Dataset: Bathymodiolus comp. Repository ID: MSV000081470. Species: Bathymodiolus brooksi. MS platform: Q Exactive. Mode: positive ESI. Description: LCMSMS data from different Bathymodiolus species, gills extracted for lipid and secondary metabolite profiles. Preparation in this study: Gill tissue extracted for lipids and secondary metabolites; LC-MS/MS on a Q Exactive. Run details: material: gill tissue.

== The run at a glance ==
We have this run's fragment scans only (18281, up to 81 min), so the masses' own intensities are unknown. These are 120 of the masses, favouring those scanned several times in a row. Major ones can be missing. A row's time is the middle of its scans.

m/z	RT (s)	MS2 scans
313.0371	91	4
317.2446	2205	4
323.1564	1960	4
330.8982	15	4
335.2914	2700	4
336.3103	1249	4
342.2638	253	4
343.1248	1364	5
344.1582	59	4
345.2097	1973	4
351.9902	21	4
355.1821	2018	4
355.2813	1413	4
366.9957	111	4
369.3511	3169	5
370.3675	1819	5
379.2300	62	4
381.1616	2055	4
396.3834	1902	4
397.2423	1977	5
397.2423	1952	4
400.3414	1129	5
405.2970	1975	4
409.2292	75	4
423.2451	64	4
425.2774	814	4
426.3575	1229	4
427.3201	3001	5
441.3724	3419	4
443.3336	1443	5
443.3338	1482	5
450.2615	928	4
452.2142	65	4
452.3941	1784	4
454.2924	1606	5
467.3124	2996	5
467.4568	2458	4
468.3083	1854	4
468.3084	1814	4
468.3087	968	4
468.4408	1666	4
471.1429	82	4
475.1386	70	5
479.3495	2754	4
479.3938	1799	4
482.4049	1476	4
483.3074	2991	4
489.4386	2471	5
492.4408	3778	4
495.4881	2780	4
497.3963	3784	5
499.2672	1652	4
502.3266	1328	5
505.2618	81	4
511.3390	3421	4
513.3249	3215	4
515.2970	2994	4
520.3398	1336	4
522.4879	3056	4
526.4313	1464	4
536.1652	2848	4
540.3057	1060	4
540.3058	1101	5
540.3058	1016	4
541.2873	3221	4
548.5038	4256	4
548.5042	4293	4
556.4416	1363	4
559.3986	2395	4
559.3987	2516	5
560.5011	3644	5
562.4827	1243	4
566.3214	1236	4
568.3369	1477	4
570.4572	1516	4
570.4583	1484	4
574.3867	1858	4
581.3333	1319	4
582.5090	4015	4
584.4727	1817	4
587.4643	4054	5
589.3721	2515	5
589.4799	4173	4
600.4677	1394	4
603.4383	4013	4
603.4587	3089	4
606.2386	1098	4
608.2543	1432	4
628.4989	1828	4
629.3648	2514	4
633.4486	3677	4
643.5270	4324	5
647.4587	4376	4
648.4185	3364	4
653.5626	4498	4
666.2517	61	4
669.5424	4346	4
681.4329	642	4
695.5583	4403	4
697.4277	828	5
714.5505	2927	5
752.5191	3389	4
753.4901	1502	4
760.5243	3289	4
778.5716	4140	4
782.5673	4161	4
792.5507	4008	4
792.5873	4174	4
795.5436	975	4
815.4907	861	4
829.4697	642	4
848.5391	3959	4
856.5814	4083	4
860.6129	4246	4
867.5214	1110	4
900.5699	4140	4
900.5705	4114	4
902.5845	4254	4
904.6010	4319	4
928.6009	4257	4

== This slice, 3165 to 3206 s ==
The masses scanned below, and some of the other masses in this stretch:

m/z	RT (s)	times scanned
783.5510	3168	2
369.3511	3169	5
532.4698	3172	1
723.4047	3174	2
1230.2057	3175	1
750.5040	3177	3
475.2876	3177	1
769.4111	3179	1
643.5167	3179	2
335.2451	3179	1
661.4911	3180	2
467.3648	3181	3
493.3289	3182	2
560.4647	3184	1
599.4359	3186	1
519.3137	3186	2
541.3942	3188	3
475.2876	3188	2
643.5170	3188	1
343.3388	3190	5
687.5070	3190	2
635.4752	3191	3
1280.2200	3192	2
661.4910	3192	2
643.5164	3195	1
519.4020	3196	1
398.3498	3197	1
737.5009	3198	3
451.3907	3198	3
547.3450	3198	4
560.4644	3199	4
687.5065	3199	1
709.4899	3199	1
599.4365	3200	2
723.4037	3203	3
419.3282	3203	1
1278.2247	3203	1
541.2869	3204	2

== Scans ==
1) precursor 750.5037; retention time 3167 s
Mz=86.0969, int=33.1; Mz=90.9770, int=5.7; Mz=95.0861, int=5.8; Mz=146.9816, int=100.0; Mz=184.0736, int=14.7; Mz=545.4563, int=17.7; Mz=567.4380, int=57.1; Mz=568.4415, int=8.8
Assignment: Ion C40H74NNaO8P+, likely [M+Na]+ of C40H74NO8P; structure open.
Annotated peaks:
m/z 146.9816 C2H5NaO4P+
m/z 95.0861 C7H11+
m/z 86.0969 C5H12N+

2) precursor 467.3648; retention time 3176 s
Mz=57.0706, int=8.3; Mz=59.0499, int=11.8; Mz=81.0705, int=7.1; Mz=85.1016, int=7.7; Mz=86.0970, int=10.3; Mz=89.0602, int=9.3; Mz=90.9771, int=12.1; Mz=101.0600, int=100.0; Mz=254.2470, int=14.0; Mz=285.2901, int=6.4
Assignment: Small ions: 101.0600 C5H9O2+, 89.0602 C4H9O2+, 86.0970 C5H12N+, 85.1016 C6H13+, 81.0705 C6H9+. No confident formula. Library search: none.

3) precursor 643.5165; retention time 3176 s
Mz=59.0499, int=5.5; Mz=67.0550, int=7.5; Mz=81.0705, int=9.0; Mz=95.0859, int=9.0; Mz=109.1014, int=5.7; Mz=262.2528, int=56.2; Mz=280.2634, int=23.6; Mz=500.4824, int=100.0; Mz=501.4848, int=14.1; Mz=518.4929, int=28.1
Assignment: [M+H]+ of C36H71N2O5P; a weak lead is CCCCCCCCCC=CCCC=CC(O)C(COP(=O)(O)CCN)NC(=O)CCCCCCCCCCCCCCC or something close to it.
Candidates for C36H71N2O5P [M+H]+, with the chance of each:
CCCCCCCCCC=CCCC=CC(O)C(COP(=O)(O)CCN)NC(=O)CCCCCCCCCCCCCCC, p=0.38
not listed, p=0.62
Annotated peaks:
m/z 518.4929 C34H64NO2+
m/z 500.4824 C34H62NO+
m/z 280.2634 C18H34NO+
m/z 262.2528 C18H32N+
m/z 109.1014 C8H13+
m/z 95.0859 C7H11+
m/z 81.0705 C6H9+
m/z 67.0550 C5H7+
m/z 59.0499 C3H7O+

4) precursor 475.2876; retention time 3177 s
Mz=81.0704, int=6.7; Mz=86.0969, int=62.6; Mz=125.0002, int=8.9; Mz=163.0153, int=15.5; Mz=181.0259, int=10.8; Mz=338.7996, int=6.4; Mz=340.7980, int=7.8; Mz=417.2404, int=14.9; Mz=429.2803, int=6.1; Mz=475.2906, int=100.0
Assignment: Small ions: 86.0969 C5H12N+, 81.0704 C6H9+. No confident formula. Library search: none.

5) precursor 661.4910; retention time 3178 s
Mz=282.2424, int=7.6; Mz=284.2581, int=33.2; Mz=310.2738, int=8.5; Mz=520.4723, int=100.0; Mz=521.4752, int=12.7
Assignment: Ion C35H70N2O7P+, likely [M+H]+ of C35H69N2O7P; structure open.
Annotated peaks:
m/z 520.4723 C33H62NO3+

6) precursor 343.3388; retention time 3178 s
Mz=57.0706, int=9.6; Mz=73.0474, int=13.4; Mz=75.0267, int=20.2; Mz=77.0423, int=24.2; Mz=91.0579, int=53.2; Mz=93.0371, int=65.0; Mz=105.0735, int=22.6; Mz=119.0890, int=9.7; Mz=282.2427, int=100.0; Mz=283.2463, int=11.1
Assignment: No confident formula. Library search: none.

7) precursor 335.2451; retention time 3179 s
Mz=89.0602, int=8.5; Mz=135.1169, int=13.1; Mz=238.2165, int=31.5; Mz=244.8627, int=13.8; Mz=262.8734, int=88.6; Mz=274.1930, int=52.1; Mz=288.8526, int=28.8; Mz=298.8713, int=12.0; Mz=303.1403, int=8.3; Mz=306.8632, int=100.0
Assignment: Small ions: 135.1169 C10H15+, 89.0602 C4H9O2+. No confident formula. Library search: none.

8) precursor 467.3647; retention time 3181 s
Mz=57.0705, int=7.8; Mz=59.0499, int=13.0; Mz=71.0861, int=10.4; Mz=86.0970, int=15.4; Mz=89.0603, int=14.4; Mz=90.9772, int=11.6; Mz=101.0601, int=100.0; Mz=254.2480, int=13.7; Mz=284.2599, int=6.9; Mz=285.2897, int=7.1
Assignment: Small ions: 101.0601 C5H9O2+, 89.0603 C4H9O2+, 86.0970 C5H12N+, 71.0861 C5H11+, 57.0705 C4H9+. No confident formula. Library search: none.

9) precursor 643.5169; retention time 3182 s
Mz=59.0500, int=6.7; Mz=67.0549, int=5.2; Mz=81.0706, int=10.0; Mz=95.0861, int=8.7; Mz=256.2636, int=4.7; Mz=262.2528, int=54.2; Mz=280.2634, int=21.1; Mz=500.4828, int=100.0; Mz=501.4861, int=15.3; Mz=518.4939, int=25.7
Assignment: [M+H]+ of C36H71N2O5P; a weak lead is CCCCCCCCCC=CCCC=CC(O)C(COP(=O)(O)CCN)NC(=O)CCCCCCCCCCCCCCC or something close to it.
Candidates for C36H71N2O5P [M+H]+, with the chance of each:
CCCCCCCCCC=CCCC=CC(O)C(COP(=O)(O)CCN)NC(=O)CCCCCCCCCCCCCCC, p=0.38
not listed, p=0.62
Annotated peaks:
m/z 518.4939 C34H64NO2+
m/z 500.4828 C34H62NO+
m/z 280.2634 C18H34NO+
m/z 262.2528 C18H32N+
m/z 256.2636 C16H34NO+
m/z 95.0861 C7H11+
m/z 81.0706 C6H9+
m/z 67.0549 C5H7+
m/z 59.0500 C3H7O+

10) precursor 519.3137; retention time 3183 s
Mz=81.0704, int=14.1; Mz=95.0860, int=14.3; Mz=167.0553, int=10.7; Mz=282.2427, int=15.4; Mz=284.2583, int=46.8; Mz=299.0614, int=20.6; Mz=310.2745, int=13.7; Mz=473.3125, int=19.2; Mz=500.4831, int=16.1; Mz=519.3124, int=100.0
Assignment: Reads as siloxane background ion. A better scan would help confirm this.

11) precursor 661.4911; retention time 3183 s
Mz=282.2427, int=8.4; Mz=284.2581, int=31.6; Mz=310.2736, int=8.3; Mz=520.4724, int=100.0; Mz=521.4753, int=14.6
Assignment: Ion C35H70N2O7P+, likely [M+H]+ of C35H69N2O7P; structure open.
Annotated peaks:
m/z 520.4724 C33H62NO3+
m/z 282.2427 C17H32NO2+

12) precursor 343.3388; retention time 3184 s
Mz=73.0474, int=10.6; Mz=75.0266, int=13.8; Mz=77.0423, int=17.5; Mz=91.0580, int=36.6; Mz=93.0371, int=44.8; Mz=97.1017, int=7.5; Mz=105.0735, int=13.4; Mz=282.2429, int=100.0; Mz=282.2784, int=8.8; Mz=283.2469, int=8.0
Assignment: Small ions: 97.1017 C7H13+. No confident formula. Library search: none.

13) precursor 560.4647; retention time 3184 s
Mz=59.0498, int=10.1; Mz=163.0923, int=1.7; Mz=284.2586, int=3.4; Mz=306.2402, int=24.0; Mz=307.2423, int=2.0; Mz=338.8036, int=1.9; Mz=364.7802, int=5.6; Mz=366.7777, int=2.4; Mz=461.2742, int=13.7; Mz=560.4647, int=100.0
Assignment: Tentative composition C33H63NNaO4+. This ion alone may not settle the call.

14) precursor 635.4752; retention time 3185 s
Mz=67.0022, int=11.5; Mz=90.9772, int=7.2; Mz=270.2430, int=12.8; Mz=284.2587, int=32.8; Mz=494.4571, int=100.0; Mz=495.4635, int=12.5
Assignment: Likely the lipid PE-Cer 31:1;O3 (C33H67N2O7P, [M+H]+).
Annotated peaks:
m/z 494.4571 C31H60NO3+
m/z 284.2587 C17H34NO2+
m/z 270.2430 C16H32NO2+

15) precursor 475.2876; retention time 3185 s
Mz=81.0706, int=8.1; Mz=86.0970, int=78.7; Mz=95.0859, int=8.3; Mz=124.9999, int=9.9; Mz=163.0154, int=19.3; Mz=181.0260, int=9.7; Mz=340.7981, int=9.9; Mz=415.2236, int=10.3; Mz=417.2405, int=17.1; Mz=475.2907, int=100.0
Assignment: Small ions: 95.0859 C7H11+, 86.0970 C5H12N+, 81.0706 C6H9+. No confident formula. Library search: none.

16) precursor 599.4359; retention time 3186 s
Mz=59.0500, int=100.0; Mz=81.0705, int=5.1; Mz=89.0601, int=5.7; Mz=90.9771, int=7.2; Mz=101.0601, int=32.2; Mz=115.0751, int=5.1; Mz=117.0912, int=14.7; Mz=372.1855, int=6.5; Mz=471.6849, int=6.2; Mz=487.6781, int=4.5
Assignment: [M+H]+ of C30H62O11; a weak lead is CC(O)COC(C)COC(C)COC(C)COC(C)COCC(C)OCC(C)OCC(C)OCC(C)OCC(C)O or something close to it.
Annotated peaks:
m/z 117.0912 C6H13O2+
m/z 115.0751 C6H11O2+
m/z 101.0601 C5H9O2+
m/z 89.0601 C4H9O2+
m/z 81.0705 C6H9+
m/z 59.0500 C3H7O+

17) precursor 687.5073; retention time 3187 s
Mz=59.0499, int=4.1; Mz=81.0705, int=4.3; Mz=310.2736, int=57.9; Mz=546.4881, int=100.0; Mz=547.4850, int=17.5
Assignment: Tentative composition C37H72N2O7P+.
Annotated peaks:
m/z 546.4881 C35H64NO3+
m/z 81.0705 C6H9+
m/z 59.0499 C3H7O+

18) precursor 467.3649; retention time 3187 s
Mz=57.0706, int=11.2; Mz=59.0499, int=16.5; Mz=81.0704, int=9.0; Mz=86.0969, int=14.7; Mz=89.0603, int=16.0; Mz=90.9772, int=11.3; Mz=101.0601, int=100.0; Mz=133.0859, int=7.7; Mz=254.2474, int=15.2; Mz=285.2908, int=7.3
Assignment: Small ions: 133.0859 C6H13O3+, 101.0601 C5H9O2+, 89.0603 C4H9O2+, 86.0969 C5H12N+, 81.0704 C6H9+. No confident formula. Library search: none.

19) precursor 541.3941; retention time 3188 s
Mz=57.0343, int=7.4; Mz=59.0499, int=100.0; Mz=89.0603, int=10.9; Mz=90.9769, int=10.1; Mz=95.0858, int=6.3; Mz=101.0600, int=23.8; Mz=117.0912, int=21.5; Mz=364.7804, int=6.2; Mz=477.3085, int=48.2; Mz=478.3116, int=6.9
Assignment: [M+H]+ of C27H56O10; best candidate, uncertain: PPG (9), CC(O)COC(C)COC(C)COC(C)COC(C)COC(C)COC(C)COC(C)COC(C)CO.
Candidates for C27H56O10 [M+H]+, with the chance of each:
PPG (9), CC(O)COC(C)COC(C)COC(C)COC(C)COC(C)COC(C)COC(C)COC(C)CO, p=0.60
not listed, p=0.40
Annotated peaks:
m/z 117.0912 C6H13O2+
m/z 101.0600 C5H9O2+
m/z 95.0858 C7H11+
m/z 89.0603 C4H9O2+
m/z 59.0499 C3H7O+
m/z 57.0343 C3H5O+

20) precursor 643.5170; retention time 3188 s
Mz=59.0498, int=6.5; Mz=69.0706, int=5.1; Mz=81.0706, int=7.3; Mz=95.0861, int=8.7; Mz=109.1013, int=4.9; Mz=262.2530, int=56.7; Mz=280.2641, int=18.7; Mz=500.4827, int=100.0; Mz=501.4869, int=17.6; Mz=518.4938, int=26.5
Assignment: [M+H]+ of C36H71N2O5P; a weak lead is CCCCCCCCCC=CCCC=CC(O)C(COP(=O)(O)CCN)NC(=O)CCCCCCCCCCCCCCC or something close to it.
Candidates for C36H71N2O5P [M+H]+, with the chance of each:
CCCCCCCCCC=CCCC=CC(O)C(COP(=O)(O)CCN)NC(=O)CCCCCCCCCCCCCCC, p=0.38
not listed, p=0.62
Annotated peaks:
m/z 518.4938 C34H64NO2+
m/z 500.4827 C34H62NO+
m/z 280.2641 C18H34NO+
m/z 262.2530 C18H32N+
m/z 109.1013 C8H13+
m/z 95.0861 C7H11+
m/z 81.0706 C6H9+
m/z 69.0706 C5H9+
m/z 59.0498 C3H7O+

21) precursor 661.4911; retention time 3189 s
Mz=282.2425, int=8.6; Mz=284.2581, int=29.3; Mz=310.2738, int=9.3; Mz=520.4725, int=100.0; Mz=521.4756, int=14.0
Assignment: Ion C35H70N2O7P+, likely [M+H]+ of C35H69N2O7P; structure open.
Annotated peaks:
m/z 520.4725 C33H62NO3+

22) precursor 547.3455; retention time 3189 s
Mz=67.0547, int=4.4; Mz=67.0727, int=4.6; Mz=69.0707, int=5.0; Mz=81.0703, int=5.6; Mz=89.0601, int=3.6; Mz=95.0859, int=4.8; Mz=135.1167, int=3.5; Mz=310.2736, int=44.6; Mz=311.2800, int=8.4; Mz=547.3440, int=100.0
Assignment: Small ions: 135.1167 C10H15+, 95.0859 C7H11+, 89.0601 C4H9O2+, 81.0703 C6H9+, 67.0547 C5H7+. No confident formula. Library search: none.

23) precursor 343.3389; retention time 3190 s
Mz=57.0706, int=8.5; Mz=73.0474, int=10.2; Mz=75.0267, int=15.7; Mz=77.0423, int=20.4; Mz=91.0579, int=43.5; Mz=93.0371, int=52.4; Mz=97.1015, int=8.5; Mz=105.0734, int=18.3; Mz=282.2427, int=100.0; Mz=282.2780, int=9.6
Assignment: Small ions: 97.1015 C7H13+. No confident formula. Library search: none.

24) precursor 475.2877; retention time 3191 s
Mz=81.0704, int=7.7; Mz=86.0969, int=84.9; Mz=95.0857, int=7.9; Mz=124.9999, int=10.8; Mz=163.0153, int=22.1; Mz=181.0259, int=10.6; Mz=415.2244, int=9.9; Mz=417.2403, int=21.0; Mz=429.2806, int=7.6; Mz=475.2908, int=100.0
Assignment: Small ions: 95.0857 C7H11+, 86.0969 C5H12N+, 81.0704 C6H9+. No confident formula. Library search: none.

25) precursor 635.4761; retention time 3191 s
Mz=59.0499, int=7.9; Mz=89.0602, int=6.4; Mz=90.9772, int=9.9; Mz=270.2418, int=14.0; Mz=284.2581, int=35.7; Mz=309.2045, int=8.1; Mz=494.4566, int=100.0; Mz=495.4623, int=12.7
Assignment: Likely the lipid PE-Cer 31:1;O3 (C33H67N2O7P, [M+H]+).
Annotated peaks:
m/z 494.4566 C31H60NO3+
m/z 59.0499 C3H7O+

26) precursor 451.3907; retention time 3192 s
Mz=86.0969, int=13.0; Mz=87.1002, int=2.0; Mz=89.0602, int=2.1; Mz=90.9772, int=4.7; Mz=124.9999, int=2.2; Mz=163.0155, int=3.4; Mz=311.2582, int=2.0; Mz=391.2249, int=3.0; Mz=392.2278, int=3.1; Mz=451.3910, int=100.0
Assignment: Small ions: 89.0602 C4H9O2+, 86.0969 C5H12N+. No confident formula. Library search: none.

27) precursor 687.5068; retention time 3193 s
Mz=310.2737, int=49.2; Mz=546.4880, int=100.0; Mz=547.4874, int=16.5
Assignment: Tentative composition C37H72N2O7P+.
Annotated peaks:
m/z 547.4874 C32H68O4P+
m/z 546.4880 C35H64NO3+

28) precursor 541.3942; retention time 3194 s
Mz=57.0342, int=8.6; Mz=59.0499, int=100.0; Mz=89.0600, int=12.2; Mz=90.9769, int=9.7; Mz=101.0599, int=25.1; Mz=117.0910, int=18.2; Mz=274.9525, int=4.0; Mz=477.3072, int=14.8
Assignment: [M+H]+ of C27H56O10; best candidate, uncertain: PPG (9), CC(O)COC(C)COC(C)COC(C)COC(C)COC(C)COC(C)COC(C)COC(C)CO.
Candidates for C27H56O10 [M+H]+, with the chance of each:
PPG (9), CC(O)COC(C)COC(C)COC(C)COC(C)COC(C)COC(C)COC(C)COC(C)CO, p=0.62
not listed, p=0.38
Annotated peaks:
m/z 117.0910 C6H13O2+
m/z 101.0599 C5H9O2+
m/z 89.0600 C4H9O2+
m/z 59.0499 C3H7O+
m/z 57.0342 C3H5O+

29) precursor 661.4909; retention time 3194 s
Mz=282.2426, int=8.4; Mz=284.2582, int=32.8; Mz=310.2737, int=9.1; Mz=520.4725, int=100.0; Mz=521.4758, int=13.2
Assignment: Ion C35H70N2O7P+, likely [M+H]+ of C35H69N2O7P; structure open.
Annotated peaks:
m/z 520.4725 C33H62NO3+
m/z 282.2426 C17H32NO2+

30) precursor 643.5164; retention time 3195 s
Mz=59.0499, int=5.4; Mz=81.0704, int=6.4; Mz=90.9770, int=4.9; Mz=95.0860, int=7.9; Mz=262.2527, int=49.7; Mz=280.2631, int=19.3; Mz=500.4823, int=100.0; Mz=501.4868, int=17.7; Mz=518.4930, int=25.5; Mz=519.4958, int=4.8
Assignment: Composition C36H72N2O5P+; not identified further.

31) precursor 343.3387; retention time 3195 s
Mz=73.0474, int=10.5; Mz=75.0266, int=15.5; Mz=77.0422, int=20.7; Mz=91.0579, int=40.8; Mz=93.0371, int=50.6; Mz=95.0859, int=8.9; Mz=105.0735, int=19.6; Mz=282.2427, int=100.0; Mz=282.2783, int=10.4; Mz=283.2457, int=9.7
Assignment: Small ions: 95.0859 C7H11+. No confident formula. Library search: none.

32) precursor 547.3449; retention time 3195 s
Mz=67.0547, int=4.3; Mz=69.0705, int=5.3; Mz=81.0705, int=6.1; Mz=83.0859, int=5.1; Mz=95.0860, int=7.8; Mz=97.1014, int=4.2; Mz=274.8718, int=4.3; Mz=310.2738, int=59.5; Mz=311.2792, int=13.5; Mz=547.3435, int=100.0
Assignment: Small ions: 97.1014 C7H13+, 95.0860 C7H11+, 83.0859 C6H11+, 81.0705 C6H9+, 69.0705 C5H9+, 67.0547 C5H7+. No confident formula. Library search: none.

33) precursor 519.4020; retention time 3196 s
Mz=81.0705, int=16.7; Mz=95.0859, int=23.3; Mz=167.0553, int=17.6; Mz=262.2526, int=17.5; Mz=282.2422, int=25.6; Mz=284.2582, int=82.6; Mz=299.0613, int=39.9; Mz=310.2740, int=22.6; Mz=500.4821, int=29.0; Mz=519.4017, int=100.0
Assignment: Small ions: 95.0859 C7H11+, 81.0705 C6H9+. No confident formula. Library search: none.

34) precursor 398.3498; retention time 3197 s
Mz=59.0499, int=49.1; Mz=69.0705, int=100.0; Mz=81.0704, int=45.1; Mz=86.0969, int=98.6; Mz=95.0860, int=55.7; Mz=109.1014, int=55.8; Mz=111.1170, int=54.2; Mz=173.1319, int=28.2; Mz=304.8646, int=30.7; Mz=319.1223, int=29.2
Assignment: Small ions: 111.1170 C8H15+, 109.1014 C8H13+, 95.0860 C7H11+, 86.0969 C5H12N+, 81.0704 C6H9+, 69.0705 C5H9+. No confident formula. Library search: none.

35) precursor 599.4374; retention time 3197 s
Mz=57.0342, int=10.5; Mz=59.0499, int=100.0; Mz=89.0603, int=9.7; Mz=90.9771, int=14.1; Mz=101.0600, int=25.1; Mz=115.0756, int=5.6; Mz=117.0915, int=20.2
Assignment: [M+H]+ of C30H62O11; a weak lead is CC(O)COC(C)COC(C)COC(C)COC(C)COCC(C)OCC(C)OCC(C)OCC(C)OCC(C)O or something close to it. Class: Organooxygen compounds.
Annotated peaks:
m/z 117.0915 C6H13O2+
m/z 115.0756 C6H11O2+
m/z 101.0600 C5H9O2+
m/z 89.0603 C4H9O2+
m/z 59.0499 C3H7O+
m/z 57.0342 C3H5O+

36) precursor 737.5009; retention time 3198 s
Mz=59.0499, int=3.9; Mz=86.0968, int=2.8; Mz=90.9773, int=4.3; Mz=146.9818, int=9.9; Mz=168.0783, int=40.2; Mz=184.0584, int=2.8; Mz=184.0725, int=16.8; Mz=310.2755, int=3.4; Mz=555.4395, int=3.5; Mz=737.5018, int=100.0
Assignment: Small ions: 86.0968 C5H12N+. No confident formula. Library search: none.

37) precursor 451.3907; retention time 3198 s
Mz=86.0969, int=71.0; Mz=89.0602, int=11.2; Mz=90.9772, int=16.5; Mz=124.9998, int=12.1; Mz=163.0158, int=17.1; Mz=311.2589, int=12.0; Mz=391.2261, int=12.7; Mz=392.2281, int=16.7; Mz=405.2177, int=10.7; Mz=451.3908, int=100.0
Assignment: Small ions: 89.0602 C4H9O2+, 86.0969 C5H12N+. No confident formula. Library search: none.

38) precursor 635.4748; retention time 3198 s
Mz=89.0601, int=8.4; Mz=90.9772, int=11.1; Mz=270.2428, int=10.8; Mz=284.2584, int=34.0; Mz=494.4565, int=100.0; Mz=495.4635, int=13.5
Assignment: Likely the lipid PE-Cer 31:1;O3 (C33H67N2O7P, [M+H]+).
Annotated peaks:
m/z 494.4565 C31H60NO3+
m/z 284.2584 C17H34NO2+
m/z 270.2428 C16H32NO2+

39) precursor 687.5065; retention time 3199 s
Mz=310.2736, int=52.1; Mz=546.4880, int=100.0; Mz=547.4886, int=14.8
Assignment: Tentative composition C37H72N2O7P+.
Annotated peaks:
m/z 546.4880 C35H64NO3+

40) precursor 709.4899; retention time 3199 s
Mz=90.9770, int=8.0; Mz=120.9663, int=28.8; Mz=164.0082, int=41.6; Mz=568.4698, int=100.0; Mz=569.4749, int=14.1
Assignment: Ion C37H71N2NaO7P+, likely [M+Na]+ of C37H71N2O7P; structure open.
Annotated peaks:
m/z 568.4698 C35H63NNaO3+
m/z 164.0082 C2H8NNaO4P+

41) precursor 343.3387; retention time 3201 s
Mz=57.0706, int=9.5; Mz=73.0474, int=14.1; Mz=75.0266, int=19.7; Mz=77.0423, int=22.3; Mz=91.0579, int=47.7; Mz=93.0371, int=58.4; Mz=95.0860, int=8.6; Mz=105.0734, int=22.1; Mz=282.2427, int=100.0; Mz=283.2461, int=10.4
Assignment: Small ions: 95.0860 C7H11+. No confident formula. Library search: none.

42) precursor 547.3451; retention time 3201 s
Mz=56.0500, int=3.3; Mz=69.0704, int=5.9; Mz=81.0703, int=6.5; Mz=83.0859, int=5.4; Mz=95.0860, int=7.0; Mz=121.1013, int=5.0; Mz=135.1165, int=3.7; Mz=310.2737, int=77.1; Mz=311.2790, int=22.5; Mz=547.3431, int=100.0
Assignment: Small ions: 121.1013 C9H13+, 95.0860 C7H11+, 83.0859 C6H11+, 81.0703 C6H9+, 69.0704 C5H9+. No confident formula. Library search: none.

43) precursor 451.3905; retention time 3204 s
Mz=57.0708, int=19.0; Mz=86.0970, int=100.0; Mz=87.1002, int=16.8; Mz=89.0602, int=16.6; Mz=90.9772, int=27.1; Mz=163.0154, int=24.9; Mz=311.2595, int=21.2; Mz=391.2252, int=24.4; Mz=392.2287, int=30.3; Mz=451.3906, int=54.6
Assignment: Small ions: 89.0602 C4H9O2+, 86.0970 C5H12N+. No confident formula. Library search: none.

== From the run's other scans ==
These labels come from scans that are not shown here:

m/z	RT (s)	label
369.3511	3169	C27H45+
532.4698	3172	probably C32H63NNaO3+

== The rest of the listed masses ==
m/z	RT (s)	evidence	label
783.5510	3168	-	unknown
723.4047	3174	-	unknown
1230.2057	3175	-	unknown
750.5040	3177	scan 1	probably C40H74NO8P [M+Na]+
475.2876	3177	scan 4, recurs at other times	unknown (perhaps background, or a peak's tail)
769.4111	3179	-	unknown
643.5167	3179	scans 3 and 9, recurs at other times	tentatively CCCCCCCCCC=CCCC=CC(O)C(COP(=O)(O)CCN)NC(=O)CCCCCCCCCCCCCCC or an isomer, C36H71N2O5P [M+H]+ (perhaps background, or a peak's tail)
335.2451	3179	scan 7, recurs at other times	unknown (perhaps background, or a peak's tail)
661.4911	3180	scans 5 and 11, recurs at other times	probably C35H69N2O7P [M+H]+ (perhaps background, or a peak's tail)
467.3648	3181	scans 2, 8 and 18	unknown
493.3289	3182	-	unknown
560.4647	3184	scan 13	tentatively C33H63NNaO4+
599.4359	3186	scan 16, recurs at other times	tentatively CC(O)COC(C)COC(C)COC(C)COC(C)COCC(C)OCC(C)OCC(C)OCC(C)OCC(C)O or an isomer, C30H62O11 [M+H]+, usually a lab contaminant (perhaps background, or a peak's tail)
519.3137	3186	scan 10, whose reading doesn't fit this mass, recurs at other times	unknown (perhaps background, or a peak's tail)
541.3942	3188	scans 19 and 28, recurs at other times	tentatively PPG (9), C27H56O10 [M+H]+, usually a lab contaminant (perhaps background, or a peak's tail)
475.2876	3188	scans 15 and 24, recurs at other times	unknown (perhaps background, or a peak's tail)
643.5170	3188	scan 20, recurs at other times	tentatively CCCCCCCCCC=CCCC=CC(O)C(COP(=O)(O)CCN)NC(=O)CCCCCCCCCCCCCCC or an isomer, C36H71N2O5P [M+H]+ (perhaps background, or a peak's tail)
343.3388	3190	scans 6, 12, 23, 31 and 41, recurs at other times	unknown (perhaps background, or a peak's tail)
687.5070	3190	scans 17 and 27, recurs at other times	tentatively C37H72N2O7P+ (perhaps background, or a peak's tail)
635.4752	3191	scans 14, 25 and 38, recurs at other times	likely PE-Cer 31:1;O3, C33H67N2O7P [M+H]+ (perhaps background, or a peak's tail)
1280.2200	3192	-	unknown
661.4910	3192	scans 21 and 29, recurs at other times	probably C35H69N2O7P [M+H]+ (perhaps background, or a peak's tail)
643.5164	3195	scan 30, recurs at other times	probably C36H72N2O5P+ (perhaps background, or a peak's tail)
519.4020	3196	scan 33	unknown
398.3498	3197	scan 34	unknown
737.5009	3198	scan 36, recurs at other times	unknown (perhaps background, or a peak's tail)
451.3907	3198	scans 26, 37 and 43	unknown
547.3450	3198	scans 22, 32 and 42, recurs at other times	unknown (perhaps background, or a peak's tail)
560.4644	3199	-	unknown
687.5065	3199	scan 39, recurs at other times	tentatively C37H72N2O7P+ (perhaps background, or a peak's tail)
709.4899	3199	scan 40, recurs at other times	probably C37H71N2O7P [M+Na]+ (perhaps background, or a peak's tail)
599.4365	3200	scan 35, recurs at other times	tentatively CC(O)COC(C)COC(C)COC(C)COC(C)COCC(C)OCC(C)OCC(C)OCC(C)OCC(C)O or an isomer, C30H62O11 [M+H]+, usually a lab contaminant (perhaps background, or a peak's tail)
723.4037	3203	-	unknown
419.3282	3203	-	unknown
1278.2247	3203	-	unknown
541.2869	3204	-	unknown